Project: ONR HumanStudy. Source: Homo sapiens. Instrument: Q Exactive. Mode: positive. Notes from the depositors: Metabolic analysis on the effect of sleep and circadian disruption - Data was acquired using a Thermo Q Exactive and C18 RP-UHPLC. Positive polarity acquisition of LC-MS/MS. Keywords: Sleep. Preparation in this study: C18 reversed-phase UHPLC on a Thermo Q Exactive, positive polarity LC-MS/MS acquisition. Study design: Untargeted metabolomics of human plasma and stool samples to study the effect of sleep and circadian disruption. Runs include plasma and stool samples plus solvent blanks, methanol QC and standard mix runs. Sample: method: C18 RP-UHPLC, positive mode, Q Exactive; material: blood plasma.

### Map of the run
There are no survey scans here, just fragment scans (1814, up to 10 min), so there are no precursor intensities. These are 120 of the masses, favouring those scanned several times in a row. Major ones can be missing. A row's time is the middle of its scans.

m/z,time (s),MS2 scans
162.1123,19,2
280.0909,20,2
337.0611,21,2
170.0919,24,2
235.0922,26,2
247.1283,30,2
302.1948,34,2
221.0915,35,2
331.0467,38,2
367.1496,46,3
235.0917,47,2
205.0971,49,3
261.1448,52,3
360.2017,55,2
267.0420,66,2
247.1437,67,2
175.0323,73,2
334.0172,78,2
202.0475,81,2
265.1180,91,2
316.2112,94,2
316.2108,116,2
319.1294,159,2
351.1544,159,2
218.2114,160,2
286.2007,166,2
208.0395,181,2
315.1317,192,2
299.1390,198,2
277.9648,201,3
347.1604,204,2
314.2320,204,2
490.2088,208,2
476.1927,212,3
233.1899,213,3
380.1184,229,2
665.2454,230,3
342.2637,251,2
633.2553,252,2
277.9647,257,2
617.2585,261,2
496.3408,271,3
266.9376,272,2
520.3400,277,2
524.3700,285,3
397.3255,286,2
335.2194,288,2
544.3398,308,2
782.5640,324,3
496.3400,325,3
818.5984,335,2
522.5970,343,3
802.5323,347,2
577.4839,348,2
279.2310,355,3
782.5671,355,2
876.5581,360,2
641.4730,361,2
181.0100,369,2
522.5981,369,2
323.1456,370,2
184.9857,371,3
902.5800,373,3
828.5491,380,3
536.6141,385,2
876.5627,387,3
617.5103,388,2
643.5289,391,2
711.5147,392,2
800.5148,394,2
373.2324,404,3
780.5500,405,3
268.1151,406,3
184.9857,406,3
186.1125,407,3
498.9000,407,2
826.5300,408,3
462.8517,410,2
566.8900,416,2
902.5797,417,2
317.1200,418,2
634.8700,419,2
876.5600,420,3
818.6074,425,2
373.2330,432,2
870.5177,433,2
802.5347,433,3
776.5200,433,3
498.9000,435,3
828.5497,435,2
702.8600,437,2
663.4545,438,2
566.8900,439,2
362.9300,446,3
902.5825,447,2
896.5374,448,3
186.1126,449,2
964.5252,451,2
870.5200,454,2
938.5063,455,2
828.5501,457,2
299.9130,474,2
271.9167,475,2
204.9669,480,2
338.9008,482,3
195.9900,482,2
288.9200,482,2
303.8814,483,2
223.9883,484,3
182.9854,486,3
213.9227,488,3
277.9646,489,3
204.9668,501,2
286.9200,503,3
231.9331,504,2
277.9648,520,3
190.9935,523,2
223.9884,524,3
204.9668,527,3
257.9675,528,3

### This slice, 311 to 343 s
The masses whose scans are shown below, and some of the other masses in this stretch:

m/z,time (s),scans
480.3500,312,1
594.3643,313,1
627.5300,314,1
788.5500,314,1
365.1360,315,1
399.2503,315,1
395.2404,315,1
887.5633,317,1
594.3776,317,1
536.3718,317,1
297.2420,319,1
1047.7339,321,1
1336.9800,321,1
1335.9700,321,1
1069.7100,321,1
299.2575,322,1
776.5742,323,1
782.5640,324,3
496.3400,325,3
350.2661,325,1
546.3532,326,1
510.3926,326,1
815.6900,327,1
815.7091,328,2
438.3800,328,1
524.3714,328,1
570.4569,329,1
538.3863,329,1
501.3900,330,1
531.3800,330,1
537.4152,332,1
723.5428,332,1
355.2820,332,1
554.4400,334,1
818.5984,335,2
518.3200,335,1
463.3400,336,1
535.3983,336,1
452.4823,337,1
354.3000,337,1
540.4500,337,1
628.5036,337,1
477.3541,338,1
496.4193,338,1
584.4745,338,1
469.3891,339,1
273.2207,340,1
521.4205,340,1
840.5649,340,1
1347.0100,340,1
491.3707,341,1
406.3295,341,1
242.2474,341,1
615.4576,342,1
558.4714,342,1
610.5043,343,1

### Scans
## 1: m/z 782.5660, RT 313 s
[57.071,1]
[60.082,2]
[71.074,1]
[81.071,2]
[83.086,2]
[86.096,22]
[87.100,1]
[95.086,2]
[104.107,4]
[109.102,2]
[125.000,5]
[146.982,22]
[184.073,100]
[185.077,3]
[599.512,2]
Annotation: Peaks explained: 146.982 C2H5NaO4P+, 86.096 C5H12N+. Ion formula C42H82NNaO8P+; adduct and structure open.

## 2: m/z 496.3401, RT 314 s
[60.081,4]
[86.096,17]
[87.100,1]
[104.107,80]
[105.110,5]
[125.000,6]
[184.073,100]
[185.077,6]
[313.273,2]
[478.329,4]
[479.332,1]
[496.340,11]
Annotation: Assigned ions: 184.073 C5H15NO4P+, 125.000 C2H6O4P+, 104.107 C5H14NO+, 86.096 C5H12N+. Lipid: LPC 16:0 (C24H50NO7P, [M+H]+). Branching and the place of the chain on the backbone are not determined.

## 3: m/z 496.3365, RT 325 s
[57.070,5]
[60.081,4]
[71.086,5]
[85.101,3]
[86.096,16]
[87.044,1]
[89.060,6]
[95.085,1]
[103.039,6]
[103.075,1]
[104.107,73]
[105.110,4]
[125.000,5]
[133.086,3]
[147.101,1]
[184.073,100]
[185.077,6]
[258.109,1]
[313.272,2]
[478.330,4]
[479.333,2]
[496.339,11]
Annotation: Peaks explained: 184.073 C5H15NO4P+, 125.000 C2H6O4P+, 104.107 C5H14NO+, 86.096 C5H12N+, 71.086 C5H11+, 57.070 C4H9+. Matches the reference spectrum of LPC 16:0: C24H50NO7P, ion [M+H]+. The spectrum gives chain length, not branching or attachment site.

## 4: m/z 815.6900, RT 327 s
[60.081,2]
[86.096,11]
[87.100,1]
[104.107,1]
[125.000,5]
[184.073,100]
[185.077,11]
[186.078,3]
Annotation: Likely the lipid SM 42:2;O2 (C47H93N2O6P, [M+H]+). What was isolated is the M+2 isotope of that ion.

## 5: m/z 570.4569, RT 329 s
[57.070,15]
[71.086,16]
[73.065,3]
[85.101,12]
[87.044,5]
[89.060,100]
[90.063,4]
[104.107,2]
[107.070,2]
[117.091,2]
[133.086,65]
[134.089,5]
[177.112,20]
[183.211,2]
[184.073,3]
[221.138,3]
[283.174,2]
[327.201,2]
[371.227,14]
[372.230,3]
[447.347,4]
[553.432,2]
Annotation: Assigned product ions: 133.086 C6H13O3+, 89.060 C4H9O2+. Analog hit: Polidocanol | CCCCCCCCCCCCOCCOCCOCCOCCOCCOCCOCCOCCOCCO | [M+NH4]+ | delta -30.0106 | -CH2O. Ion C29H64NO9+, neutral C29H60O9. The formula is firmer than the structure.

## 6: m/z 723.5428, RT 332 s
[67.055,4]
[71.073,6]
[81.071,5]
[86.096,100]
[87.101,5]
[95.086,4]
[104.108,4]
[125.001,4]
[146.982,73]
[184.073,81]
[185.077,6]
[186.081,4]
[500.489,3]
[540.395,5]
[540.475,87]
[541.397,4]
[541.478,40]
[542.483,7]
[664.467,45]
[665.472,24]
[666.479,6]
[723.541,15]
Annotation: Assigned ions: 666.479 C36H70NNaO6P+, 664.467 C36H68NNaO6P+, 146.982 C2H5NaO4P+, 86.096 C5H12N+. Ion C39H77N2NaO6P+, likely [M+Na]+ of C39H77N2O6P; structure open.

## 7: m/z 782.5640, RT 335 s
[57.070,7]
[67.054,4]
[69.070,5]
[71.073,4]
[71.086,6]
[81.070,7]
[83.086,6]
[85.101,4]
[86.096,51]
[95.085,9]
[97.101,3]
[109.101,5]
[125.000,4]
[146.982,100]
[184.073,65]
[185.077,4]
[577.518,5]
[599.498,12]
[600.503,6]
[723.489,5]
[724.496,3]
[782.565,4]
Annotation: Fragment formulas: 146.982 C2H5NaO4P+, 95.085 C7H11+, 86.096 C5H12N+. Ion C42H82NNaO8P+, likely [M+Na]+ of C42H82NO8P; structure open.

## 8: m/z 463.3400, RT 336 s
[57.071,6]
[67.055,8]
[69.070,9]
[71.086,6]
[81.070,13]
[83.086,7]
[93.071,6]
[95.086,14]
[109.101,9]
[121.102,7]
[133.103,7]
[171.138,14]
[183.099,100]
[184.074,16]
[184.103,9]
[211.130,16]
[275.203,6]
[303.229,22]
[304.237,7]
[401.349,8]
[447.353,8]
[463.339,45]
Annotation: Fragments with one fitting formula: 109.101 C8H13+, 95.086 C7H11+, 81.070 C6H9+, 69.070 C5H9+, 67.055 C5H7+. Formula: undetermined. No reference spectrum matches.

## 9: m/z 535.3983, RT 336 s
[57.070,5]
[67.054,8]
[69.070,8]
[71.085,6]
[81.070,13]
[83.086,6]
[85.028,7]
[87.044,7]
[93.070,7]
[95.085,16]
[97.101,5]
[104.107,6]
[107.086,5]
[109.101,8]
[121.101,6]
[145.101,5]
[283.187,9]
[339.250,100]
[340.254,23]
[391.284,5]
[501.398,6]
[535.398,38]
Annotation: Fragments with one fitting formula: 109.101 C8H13+, 95.085 C7H11+, 81.070 C6H9+, 69.070 C5H9+, 67.054 C5H7+. Formula: undetermined. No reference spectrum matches.

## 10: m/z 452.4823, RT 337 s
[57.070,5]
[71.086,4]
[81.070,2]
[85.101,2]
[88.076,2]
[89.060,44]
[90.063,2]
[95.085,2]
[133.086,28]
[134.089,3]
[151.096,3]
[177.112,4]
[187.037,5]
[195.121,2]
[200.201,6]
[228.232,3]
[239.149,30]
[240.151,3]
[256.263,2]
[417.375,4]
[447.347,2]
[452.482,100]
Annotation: Fragments with one fitting formula: 89.060 C4H9O2+, 88.076 C4H10NO+, 71.086 C5H11+, 57.070 C4H9+. Often a marker: 89.060 (polyethylene glycol unit); isomers are possible. Formula: undetermined. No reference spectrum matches.

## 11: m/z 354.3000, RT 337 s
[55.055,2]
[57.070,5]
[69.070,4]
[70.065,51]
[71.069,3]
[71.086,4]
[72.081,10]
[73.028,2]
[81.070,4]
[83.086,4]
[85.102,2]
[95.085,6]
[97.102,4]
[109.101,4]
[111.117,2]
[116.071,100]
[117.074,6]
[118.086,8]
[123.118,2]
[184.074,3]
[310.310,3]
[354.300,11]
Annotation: Peaks explained: 118.086 C5H12NO2+, 116.071 C5H10NO2+, 95.085 C7H11+, 72.081 C4H10N+, 70.065 C4H8N+, 57.070 C4H9+. Ion formula C21H40NO3+; adduct and structure open.

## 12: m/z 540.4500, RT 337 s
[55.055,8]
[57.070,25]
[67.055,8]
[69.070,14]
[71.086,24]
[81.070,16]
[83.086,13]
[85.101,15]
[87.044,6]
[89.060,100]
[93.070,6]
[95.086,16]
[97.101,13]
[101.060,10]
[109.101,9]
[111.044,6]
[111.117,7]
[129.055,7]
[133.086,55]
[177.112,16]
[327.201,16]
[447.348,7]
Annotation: Fragment formulas: 327.201 C14H31O8+, 95.086 C7H11+, 85.101 C6H13+, 81.070 C6H9+, 71.086 C5H11+, 57.070 C4H9+. Ion C28H62NO8+, likely [M+NH4]+ of C28H58O8; structure open.
Ranked candidates for C28H58O8 [M+NH4]+:
CCCCCCCCCCCCCCOCCOCCOCCOCCOCCOCCOCCO (0.50)
none of these (0.50)

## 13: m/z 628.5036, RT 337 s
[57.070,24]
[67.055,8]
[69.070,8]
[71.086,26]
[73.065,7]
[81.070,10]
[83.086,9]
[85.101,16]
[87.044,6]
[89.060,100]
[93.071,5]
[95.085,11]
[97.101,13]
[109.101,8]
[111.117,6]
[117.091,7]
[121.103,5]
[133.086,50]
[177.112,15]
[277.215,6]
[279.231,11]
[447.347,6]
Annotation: Assigned product ions: 133.086 C6H13O3+, 89.060 C4H9O2+, 71.086 C5H11+. Ion C32H70NO10+, likely [M+NH4]+ of C32H66O10; structure open.
Ranked candidates for C32H66O10 [M+NH4]+:
CCCCCCCCCCCCCCOCCOCCOCCOCCOCCOCCOCCOCCOCCO (0.50)
none of these (0.50)

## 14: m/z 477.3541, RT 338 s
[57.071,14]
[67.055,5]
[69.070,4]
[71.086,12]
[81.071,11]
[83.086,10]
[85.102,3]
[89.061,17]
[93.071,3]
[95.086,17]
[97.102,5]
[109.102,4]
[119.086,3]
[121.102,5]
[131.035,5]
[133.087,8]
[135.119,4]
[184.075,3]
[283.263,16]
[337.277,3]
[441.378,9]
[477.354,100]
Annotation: Precursor loses HCl to 441.378. Fragments with one fitting formula: 95.086 C7H11+, 89.061 C4H9O2+, 81.071 C6H9+, 71.086 C5H11+, 57.071 C4H9+. Often a marker: 89.061 (polyethylene glycol unit); isomers are possible. Formula: undetermined. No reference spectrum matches.

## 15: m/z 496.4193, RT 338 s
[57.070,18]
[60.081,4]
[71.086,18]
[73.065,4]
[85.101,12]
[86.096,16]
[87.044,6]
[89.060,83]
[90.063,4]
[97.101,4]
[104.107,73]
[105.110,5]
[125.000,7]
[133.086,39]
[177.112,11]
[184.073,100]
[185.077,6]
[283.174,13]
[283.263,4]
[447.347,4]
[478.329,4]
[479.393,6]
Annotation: Fragments with one fitting formula: 104.107 C5H14NO+, 89.060 C4H9O2+, 86.096 C5H12N+, 71.086 C5H11+, 57.070 C4H9+. Often a marker: 104.107 (choline), 89.060 (polyethylene glycol unit); isomers are possible. Formula: undetermined. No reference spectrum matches.

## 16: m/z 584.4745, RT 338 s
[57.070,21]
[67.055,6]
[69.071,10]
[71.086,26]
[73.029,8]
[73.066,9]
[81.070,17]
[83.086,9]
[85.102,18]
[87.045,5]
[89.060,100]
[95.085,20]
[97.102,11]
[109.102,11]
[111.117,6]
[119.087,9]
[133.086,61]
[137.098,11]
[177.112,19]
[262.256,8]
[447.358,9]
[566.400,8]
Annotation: Fragments: 133.086 C6H13O3+, 89.060 C4H9O2+, 71.086 C5H11+, 57.070 C4H9+. Tentatively CCCCCCCCCCCCCCOCCOCCOCCOCCOCCOCCOCCOCCO or a related isomer (C30H62O9, [M+NH4]+).

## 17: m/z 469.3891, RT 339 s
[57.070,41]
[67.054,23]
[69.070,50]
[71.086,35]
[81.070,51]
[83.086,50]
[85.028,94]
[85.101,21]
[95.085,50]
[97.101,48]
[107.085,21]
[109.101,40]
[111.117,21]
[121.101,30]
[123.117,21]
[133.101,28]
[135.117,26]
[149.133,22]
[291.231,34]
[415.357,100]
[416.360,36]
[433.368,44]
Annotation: Precursor loses 2 H2O to 433.368, 3 H2O to 415.357. Candidate ion formulas, none certain: C28H53O5+ 0.62. Top candidate: [M+H]+ of C28H52O5. If C28H53O5+: fragment formulas: 415.357 C28H47O2+, 85.028 C4H5O2+. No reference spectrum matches.

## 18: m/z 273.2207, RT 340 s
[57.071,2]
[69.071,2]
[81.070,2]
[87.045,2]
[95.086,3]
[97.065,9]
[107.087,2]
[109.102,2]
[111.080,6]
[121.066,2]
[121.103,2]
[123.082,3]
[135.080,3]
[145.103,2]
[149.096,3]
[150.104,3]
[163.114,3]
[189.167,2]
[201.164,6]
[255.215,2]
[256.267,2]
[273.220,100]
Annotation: Peaks explained: 201.164 C15H21+, 111.080 C7H11O+, 97.065 C6H9O+. Ion C19H29O+, likely [M+H]+ of C19H28O; structure open.

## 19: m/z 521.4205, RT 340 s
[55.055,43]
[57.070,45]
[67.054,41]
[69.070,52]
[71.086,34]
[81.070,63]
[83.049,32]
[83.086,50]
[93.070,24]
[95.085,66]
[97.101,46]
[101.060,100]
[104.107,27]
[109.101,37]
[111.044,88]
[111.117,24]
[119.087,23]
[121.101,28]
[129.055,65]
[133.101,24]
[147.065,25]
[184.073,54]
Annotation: Assigned product ions: 129.055 C6H9O3+, 111.044 C6H7O2+, 101.060 C5H9O2+, 95.085 C7H11+. Formula only (level 4): C32H56O5, [M+H]+.

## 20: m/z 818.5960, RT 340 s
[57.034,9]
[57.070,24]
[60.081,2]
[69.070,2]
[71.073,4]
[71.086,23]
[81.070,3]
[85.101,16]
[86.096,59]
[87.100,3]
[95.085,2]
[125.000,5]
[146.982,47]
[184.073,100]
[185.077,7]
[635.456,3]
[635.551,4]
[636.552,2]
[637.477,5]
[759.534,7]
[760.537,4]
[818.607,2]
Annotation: Peaks explained: 184.073 C5H15NO4P+, 86.096 C5H12N+, 57.070 C4H9+. Tentatively the lipid PC 36:2;O2 (C44H84NO10P, [M+H]+).

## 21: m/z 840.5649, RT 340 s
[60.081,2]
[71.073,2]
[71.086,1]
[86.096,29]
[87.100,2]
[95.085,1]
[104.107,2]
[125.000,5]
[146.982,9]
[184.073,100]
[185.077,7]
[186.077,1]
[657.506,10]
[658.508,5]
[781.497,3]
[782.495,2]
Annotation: Best ion formula, uncertain: C46H81NO10P+. What was isolated is the M+2 isotope of that ion.

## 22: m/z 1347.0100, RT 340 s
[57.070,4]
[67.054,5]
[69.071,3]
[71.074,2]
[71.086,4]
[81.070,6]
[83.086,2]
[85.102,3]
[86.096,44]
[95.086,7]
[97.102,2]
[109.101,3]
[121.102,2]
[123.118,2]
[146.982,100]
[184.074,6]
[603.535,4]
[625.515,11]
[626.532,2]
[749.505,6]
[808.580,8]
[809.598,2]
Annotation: Fragments with one fitting formula: 95.086 C7H11+, 86.096 C5H12N+, 81.070 C6H9+, 67.054 C5H7+. Formula: undetermined. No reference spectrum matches.

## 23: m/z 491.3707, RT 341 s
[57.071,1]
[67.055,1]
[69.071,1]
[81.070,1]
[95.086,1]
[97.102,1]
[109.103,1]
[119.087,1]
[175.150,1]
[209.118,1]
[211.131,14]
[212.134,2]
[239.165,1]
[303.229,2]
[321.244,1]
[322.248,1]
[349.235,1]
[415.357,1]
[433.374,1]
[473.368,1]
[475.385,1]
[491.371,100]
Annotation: Best ion formula, uncertain: C30H51O5+. A better scan would help confirm this.

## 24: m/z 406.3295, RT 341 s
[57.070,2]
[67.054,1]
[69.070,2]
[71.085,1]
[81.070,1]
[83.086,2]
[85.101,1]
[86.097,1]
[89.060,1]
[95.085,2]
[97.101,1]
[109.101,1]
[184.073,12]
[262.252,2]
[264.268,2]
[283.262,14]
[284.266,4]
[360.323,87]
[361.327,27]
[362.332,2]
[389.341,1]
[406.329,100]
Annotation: Precursor loses CH2O2 to 360.323. Ion C23H45NNaO3+, likely [M+Na]+ of C23H45NO3; structure open. Another ion of the same compound would help confirm this.

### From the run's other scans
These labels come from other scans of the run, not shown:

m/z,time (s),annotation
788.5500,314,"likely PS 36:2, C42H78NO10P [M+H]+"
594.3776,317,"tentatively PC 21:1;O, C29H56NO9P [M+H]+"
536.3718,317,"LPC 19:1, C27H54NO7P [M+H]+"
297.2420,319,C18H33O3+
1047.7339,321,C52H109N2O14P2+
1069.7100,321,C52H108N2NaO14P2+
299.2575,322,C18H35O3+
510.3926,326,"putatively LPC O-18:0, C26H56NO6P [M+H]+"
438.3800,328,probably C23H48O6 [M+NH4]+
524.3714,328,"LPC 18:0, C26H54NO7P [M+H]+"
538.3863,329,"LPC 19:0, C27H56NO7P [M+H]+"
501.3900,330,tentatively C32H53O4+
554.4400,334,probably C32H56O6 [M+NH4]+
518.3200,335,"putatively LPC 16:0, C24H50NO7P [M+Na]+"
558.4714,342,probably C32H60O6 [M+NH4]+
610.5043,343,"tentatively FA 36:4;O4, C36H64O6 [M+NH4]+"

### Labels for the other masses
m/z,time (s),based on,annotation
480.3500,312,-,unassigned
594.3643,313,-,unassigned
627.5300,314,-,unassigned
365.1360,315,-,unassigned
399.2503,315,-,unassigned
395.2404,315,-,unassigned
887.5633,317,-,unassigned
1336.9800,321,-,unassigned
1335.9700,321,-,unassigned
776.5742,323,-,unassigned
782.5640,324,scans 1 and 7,probably C42H82NO8P [M+Na]+
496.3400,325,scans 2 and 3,"LPC 16:0, C24H50NO7P [M+H]+"
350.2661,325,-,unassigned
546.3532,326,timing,probably [M+Na]+ of the molecule that gives 524.3714 (LPC 18:0)
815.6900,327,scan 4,perhaps an isotope peak of C47H94N2O6P+
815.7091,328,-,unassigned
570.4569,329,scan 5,probably C29H60O9 [M+NH4]+
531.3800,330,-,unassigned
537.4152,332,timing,probably [M+H]+ of the molecule that gives 554.4400 (C32H56O6)
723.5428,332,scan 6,probably C39H77N2O6P [M+Na]+
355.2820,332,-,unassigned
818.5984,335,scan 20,"tentatively PC 36:2;O2, C44H84NO10P [M+H]+"
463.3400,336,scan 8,unassigned
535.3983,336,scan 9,unassigned
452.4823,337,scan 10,unassigned
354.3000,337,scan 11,C21H40NO3+
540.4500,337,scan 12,probably C28H58O8 [M+NH4]+
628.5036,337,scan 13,probably C32H66O10 [M+NH4]+
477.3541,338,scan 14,unassigned
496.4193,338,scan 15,unassigned
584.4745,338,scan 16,"tentatively CCCCCCCCCCCCCCOCCOCCOCCOCCOCCOCCOCCOCCO or an isomer, C30H62O9 [M+NH4]+, usually a lab contaminant"
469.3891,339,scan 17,unassigned
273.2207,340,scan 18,probably C19H28O [M+H]+
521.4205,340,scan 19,probably C32H56O5 [M+H]+
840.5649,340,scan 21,perhaps an isotope peak of C46H81NO10P+
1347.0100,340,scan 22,unassigned
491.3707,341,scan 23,tentatively C30H51O5+
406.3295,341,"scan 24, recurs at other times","probably C23H45NO3 [M+Na]+ (perhaps background, or a peak's tail)"
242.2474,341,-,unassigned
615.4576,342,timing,probably [M+Na]+ of the molecule that gives 610.5043 (tentatively FA 36:4;O4)

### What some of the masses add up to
- At 328 s, 2 masses probably come from one molecule, LPC 18:0 (C26H54NO7P): 524.3714 [M+H]+ and 546.3532 [M+Na]+.
- At 334 s, 2 masses probably come from one molecule, C32H56O6: 554.4400 [M+NH4]+ and 537.4152 [M+H]+.
- At 343 s, 2 masses probably come from one molecule, tentatively FA 36:4;O4 (C36H64O6): 610.5043 [M+NH4]+ and 615.4576 [M+Na]+.